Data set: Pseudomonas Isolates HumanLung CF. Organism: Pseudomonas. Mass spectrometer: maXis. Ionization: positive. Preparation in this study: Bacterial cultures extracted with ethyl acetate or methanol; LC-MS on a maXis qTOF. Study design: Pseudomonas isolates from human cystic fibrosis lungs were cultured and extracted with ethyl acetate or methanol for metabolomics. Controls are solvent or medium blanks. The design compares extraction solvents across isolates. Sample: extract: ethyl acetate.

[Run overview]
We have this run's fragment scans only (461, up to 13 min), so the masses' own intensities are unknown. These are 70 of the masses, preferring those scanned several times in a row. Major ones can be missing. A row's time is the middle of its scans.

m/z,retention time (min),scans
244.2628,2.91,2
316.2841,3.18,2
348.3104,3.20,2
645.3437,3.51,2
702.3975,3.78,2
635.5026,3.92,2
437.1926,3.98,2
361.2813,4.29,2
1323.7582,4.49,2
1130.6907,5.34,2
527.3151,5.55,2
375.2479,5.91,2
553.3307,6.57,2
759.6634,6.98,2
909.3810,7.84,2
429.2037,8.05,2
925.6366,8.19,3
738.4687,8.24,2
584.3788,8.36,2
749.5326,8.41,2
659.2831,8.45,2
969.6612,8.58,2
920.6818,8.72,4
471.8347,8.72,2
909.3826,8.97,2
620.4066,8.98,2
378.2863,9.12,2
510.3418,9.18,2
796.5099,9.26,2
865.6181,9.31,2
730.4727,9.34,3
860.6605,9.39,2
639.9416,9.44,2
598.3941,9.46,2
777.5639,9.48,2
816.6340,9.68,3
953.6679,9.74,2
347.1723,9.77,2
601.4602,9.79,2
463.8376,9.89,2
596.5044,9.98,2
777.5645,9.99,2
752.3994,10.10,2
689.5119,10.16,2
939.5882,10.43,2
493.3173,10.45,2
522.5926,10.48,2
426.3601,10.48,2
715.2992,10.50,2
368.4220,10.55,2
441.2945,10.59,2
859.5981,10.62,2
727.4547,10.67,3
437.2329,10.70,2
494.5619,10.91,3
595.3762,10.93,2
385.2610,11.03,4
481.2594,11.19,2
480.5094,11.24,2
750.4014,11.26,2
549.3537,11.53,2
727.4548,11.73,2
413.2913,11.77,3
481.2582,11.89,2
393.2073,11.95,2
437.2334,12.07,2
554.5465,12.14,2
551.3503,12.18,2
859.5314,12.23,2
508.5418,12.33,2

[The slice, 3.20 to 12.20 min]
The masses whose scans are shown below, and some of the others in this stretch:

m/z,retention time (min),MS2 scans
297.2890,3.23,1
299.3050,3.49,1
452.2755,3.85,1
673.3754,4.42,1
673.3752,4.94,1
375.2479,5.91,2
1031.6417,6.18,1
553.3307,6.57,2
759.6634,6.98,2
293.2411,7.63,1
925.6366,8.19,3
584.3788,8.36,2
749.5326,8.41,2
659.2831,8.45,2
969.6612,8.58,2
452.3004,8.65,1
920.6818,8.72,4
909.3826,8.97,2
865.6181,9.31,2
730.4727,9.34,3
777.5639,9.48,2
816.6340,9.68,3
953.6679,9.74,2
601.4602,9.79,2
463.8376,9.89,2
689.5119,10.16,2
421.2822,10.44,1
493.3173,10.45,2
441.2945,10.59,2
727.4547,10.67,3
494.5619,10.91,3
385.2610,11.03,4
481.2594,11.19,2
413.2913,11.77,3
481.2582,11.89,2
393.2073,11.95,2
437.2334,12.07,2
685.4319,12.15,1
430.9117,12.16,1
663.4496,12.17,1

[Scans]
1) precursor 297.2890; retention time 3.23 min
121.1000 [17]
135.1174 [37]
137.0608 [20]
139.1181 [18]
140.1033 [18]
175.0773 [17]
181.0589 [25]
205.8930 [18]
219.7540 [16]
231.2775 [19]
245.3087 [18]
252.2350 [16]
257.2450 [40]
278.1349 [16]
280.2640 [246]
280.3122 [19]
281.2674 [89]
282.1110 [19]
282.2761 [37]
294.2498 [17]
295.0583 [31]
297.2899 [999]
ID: Tentative composition C18H37N2O+.
Peak assignments:
  297.2899 precursor
  280.2640 C18H34NO+ loss of NH3
  135.1174 C10H15+

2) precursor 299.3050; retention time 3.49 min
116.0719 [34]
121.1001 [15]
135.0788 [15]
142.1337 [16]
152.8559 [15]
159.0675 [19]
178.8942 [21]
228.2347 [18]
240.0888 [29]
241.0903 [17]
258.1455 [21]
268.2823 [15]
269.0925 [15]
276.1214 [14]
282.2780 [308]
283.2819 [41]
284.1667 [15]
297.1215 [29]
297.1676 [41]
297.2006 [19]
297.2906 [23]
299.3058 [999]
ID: Ion C18H39N2O+, likely [M+H]+ of C18H38N2O; structure open.
Peak assignments:
  299.3058 precursor
  282.2780 C18H36NO+ loss of NH3

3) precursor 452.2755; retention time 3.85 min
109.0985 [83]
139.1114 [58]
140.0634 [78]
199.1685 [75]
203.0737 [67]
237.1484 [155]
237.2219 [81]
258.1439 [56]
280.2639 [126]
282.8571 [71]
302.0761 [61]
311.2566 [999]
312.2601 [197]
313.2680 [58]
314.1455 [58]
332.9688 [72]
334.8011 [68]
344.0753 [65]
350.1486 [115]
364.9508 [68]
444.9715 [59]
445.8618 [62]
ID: Likely the lipid LPE 16:1 (C21H42NO7P, [M+H]+).
Peak assignments:
  311.2566 C19H35O3+
  280.2639 C18H34NO+
  237.2219 C16H29O+
  237.1484 C14H21O3+
  199.1685 C12H23O2+
  139.1114 C9H15O+

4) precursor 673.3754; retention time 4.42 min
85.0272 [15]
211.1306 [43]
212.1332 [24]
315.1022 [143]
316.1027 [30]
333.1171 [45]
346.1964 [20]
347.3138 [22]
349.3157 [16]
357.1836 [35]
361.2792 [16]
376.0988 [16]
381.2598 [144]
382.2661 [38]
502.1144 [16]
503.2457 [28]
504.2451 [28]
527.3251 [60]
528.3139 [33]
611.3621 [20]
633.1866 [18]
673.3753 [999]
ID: Tentative composition C32H58NaO13+.
Ranked candidates for C32H58O13 [M+Na]+:
  39% Rha-Rha-C10-C10, CCCCCCCC(CC(=O)O)OC(=O)CC(CCCCCCC)OC1OC(C)C(O)C(O)C1OC1OC(C)C(O)C(O)C1O
  4% CCCCCCCC(CC(=O)O)OC(=O)CC(CCCCCCC)OC1OC(C)C(O)C(OC2OC(C)C(O)C(O)C2O)C1O
  3% CCCCCC(C)C(CC(=O)O)OC(=O)CC(OC1OC(C)C(O)C(O)C1OC1OC(C)C(O)C(O)C1O)C(C)CCCCC
  54% something else
Peak assignments:
  673.3753 precursor
  503.2457 C22H40NaO11+
  381.2598 C20H38NaO5+
  315.1022 C21H15O3+
  211.1306 C10H20NaO3+

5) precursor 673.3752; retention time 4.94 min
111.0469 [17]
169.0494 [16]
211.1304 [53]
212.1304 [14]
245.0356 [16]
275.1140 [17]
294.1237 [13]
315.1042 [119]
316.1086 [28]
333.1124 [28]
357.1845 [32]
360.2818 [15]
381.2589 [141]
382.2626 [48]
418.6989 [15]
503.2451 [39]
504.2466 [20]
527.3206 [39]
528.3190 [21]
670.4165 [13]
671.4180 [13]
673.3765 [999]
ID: Composition C32H58NaO13+; not identified further. Class: Fatty Acyls.
Peak assignments:
  673.3765 precursor
  503.2451 C22H40NaO11+
  360.2818 C27H36+•
  357.1845 C25H25O2+
  333.1124 C21H17O4+
  315.1042 C12H20NaO8+
  211.1304 C10H20NaO3+
  169.0494 C8H9O4+

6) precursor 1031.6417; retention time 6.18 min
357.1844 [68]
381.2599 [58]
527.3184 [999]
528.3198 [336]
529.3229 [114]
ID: Composition C52H96NaO18+; not identified further. Some main peaks are unassigned, so the spectrum may be mixed.

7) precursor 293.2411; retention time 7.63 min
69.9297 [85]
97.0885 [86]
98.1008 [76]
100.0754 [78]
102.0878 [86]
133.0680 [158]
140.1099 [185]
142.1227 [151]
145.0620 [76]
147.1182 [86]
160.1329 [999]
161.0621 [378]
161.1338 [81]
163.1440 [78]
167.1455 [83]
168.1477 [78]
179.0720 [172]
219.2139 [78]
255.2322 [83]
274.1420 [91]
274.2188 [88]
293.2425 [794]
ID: [M+H]+ of C14H32N2O4; best candidate, uncertain: Edetol, CC(O)CN(CCN(CC(C)O)CC(C)O)CC(C)O.
Ranked candidates for C14H32N2O4 [M+H]+:
  56% Edetol, CC(O)CN(CCN(CC(C)O)CC(C)O)CC(C)O
  5% OCCCN(CCCO)CCN(CCCO)CCCO
  39% something else
Peak assignments:
  293.2425 precursor
  163.1440 C7H19N2O2+
  160.1329 C8H18NO2+
  142.1227 C8H16NO+
  100.0754 C5H10NO+

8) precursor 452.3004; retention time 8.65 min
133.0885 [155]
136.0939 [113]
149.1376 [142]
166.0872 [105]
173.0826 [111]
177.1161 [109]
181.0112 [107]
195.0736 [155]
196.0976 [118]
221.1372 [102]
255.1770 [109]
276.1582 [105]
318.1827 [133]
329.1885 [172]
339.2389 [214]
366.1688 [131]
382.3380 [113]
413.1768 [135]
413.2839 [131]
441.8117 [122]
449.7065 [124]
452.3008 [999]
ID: Tentative composition C25H42NO6+.

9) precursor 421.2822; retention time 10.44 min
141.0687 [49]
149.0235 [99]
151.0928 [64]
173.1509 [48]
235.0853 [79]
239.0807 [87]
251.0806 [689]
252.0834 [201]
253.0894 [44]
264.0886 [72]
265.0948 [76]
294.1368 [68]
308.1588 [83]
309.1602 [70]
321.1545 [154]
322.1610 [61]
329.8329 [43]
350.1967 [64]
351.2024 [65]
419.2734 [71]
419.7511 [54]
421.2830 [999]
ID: Tentative composition C27H37N2O2+.
Ranked candidates for C27H36N2O2 [M+H]+:
  15% CCCCC(CC)CNc1ccc(NCCC(C)C)c2c1C(=O)c1ccccc1C2=O
  12% 1-(2-ethylhexylamino)-4-(pentylamino)anthracene-9,10-dione, CCCCCNc1ccc(NCC(CC)CCCC)c2c1C(=O)c1ccccc1C2=O
  73% something else
Peak assignments:
  421.2830 precursor
  309.1602 C19H21N2O2+
  251.0806 C15H11N2O2+
  239.0807 C14H11N2O2+

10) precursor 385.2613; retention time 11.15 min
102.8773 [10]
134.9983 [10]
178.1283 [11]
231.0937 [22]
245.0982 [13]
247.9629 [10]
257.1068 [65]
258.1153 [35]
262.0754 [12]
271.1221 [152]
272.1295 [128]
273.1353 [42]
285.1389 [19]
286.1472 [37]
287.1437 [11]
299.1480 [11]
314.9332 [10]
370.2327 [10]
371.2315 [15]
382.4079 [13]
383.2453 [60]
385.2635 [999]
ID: Tentative composition C27H33N2+.
Peak assignments:
  385.2635 precursor
  286.1472 C20H18N2+•
  285.1389 C20H17N2+
  272.1295 C19H16N2+•
  271.1221 C19H15N2+
  258.1153 C18H14N2+•
  257.1068 C18H13N2+

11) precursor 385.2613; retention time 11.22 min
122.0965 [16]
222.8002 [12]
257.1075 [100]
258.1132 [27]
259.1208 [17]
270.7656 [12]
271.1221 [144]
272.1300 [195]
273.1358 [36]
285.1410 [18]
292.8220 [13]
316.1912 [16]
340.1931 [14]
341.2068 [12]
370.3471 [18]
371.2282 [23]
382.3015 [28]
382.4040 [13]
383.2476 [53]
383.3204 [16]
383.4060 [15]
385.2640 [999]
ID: Tentative composition C27H33N2+.
Ranked candidates for C27H33N2 [M]+:
  10% Brilliant Green Cation, CCN(CC)c1ccc(C(=C2C=CC(=[N+](CC)CC)C=C2)c2ccccc2)cc1
  90% something else
Peak assignments:
  385.2640 precursor
  272.1300 C19H16N2+•
  271.1221 C19H15N2+
  257.1075 C18H13N2+
  122.0965 C8H12N+

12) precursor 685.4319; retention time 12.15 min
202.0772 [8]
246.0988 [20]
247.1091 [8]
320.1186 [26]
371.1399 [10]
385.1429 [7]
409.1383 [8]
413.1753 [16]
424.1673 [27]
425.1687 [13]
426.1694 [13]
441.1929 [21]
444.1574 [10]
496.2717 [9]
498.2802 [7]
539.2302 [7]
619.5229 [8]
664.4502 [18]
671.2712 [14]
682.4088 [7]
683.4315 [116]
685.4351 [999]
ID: Composition C42H63NaO4P+; not identified further. Another ion of the same compound would help confirm this.

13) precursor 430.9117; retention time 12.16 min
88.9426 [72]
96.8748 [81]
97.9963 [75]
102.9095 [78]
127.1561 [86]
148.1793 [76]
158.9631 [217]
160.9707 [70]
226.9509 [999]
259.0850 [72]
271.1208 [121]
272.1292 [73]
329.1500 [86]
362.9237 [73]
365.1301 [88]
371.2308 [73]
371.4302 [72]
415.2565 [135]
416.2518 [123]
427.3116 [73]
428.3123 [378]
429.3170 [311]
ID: Likely salt cluster ion. This scan alone may not settle the call.

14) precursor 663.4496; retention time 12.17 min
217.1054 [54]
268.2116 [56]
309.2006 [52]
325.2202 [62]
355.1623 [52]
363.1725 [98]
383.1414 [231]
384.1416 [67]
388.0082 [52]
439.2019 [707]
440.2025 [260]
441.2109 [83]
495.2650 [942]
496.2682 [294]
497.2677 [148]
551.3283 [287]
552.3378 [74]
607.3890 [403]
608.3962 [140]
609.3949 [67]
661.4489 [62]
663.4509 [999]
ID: [M+H]+ of C42H63O4P, probably Tris(2,4-di-tert-butylphenyl)phosphate, CC(C)(C)c1ccc(OP(=O)(Oc2ccc(C(C)(C)C)cc2C(C)(C)C)Oc2ccc(C(C)(C)C)cc2C(C)(C)C)c(C(C)(C)C)c1. Class: Organic phosphoric acids and derivatives.
Ranked candidates for C42H63O4P [M+H]+:
  81% Tris(2,4-di-tert-butylphenyl)phosphate, CC(C)(C)c1ccc(OP(=O)(Oc2ccc(C(C)(C)C)cc2C(C)(C)C)Oc2ccc(C(C)(C)C)cc2C(C)(C)C)c(C(C)(C)C)c1
  19% something else
Peak assignments:
  663.4509 precursor
  608.3962 C38H57O4P+•
  607.3890 C38H56O4P+ loss of C4H8
  551.3283 C34H48O4P+
  495.2650 C30H40O4P+
  439.2019 C26H32O4P+
  383.1414 C22H24O4P+

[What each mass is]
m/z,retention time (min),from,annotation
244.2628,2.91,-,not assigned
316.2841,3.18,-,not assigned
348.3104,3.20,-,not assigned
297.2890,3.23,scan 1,tentatively C18H37N2O+
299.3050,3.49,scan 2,probably C18H38N2O [M+H]+
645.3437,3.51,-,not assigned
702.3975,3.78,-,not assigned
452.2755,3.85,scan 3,"likely LPE 16:1, C21H42NO7P [M+H]+"
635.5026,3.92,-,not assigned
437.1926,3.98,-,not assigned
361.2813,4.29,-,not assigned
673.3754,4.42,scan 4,tentatively C32H58NaO13+
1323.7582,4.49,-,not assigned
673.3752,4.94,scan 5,C32H58NaO13+
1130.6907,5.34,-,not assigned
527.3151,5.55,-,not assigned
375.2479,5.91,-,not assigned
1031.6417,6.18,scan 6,probably C52H96NaO18+ (the spectrum may be mixed)
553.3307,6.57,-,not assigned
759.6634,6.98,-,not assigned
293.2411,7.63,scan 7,"tentatively Edetol, C14H32N2O4 [M+H]+, usually a lab contaminant"
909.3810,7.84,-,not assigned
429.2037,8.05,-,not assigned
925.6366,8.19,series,"likely an ethoxylated polymer, one of a series with steps of C2H4O"
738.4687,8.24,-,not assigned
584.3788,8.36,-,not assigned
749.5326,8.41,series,"likely an ethoxylated polymer, one of a series with steps of C2H4O"
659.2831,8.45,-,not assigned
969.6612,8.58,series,"likely an ethoxylated polymer, one of a series with steps of C2H4O"
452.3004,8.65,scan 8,tentatively C25H42NO6+
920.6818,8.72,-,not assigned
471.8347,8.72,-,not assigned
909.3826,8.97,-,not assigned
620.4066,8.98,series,"likely an ethoxylated polymer, one of a series with steps of C2H4O"
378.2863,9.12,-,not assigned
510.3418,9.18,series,"likely an ethoxylated polymer, one of a series with steps of C2H4O"
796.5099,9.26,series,"likely an ethoxylated polymer, one of a series with steps of C2H4O"
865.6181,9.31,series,"likely an ethoxylated polymer, one of a series with steps of C2H4O"
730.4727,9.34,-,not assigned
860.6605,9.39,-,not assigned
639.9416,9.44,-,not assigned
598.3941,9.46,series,"likely an ethoxylated polymer, one of a series with steps of C2H4O"
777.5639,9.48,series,"likely an ethoxylated polymer, one of a series with steps of C2H4O"
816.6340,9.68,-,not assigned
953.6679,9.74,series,"likely an ethoxylated polymer, one of a series with steps of C2H4O"
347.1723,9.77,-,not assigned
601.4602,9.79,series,"likely an ethoxylated polymer, one of a series with steps of C2H4O"
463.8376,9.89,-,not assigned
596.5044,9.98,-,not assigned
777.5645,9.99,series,"likely an ethoxylated polymer, one of a series with steps of C2H4O"
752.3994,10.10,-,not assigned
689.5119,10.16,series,"likely an ethoxylated polymer, one of a series with steps of C2H4O"
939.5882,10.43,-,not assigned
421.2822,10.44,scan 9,tentatively C27H37N2O2+
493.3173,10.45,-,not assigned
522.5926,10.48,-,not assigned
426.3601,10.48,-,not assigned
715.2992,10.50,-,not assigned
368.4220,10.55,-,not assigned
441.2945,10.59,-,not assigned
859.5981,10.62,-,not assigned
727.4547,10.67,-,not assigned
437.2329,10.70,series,"likely an ethoxylated polymer, one of a series with steps of C2H4O"
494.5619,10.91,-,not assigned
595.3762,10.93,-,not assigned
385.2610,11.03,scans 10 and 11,tentatively C27H33N2+
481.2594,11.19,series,"likely an ethoxylated polymer, one of a series with steps of C2H4O"
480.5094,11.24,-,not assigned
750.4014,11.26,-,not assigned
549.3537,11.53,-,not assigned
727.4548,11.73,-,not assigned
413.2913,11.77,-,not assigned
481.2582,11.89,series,"likely an ethoxylated polymer, one of a series with steps of C2H4O"
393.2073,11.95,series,"likely an ethoxylated polymer, one of a series with steps of C2H4O"
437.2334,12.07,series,"likely an ethoxylated polymer, one of a series with steps of C2H4O"
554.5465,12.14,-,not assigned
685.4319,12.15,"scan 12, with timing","probably [M+Na]+ of the molecule that gives 663.4496 (likely Tris(2,4-di-tert-butylphenyl)phosphate), usually a lab contaminant"
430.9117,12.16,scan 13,probably a salt cluster ion
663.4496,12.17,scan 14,"likely Tris(2,4-di-tert-butylphenyl)phosphate, C42H63O4P [M+H]+, usually a lab contaminant"
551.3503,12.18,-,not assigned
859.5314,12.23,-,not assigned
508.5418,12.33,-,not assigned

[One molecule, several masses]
- At 12.17 min, 2 masses probably come from one molecule, likely Tris(2,4-di-tert-butylphenyl)phosphate (C42H63O4P), usually a lab contaminant: 663.4496 [M+H]+ and 685.4319 [M+Na]+.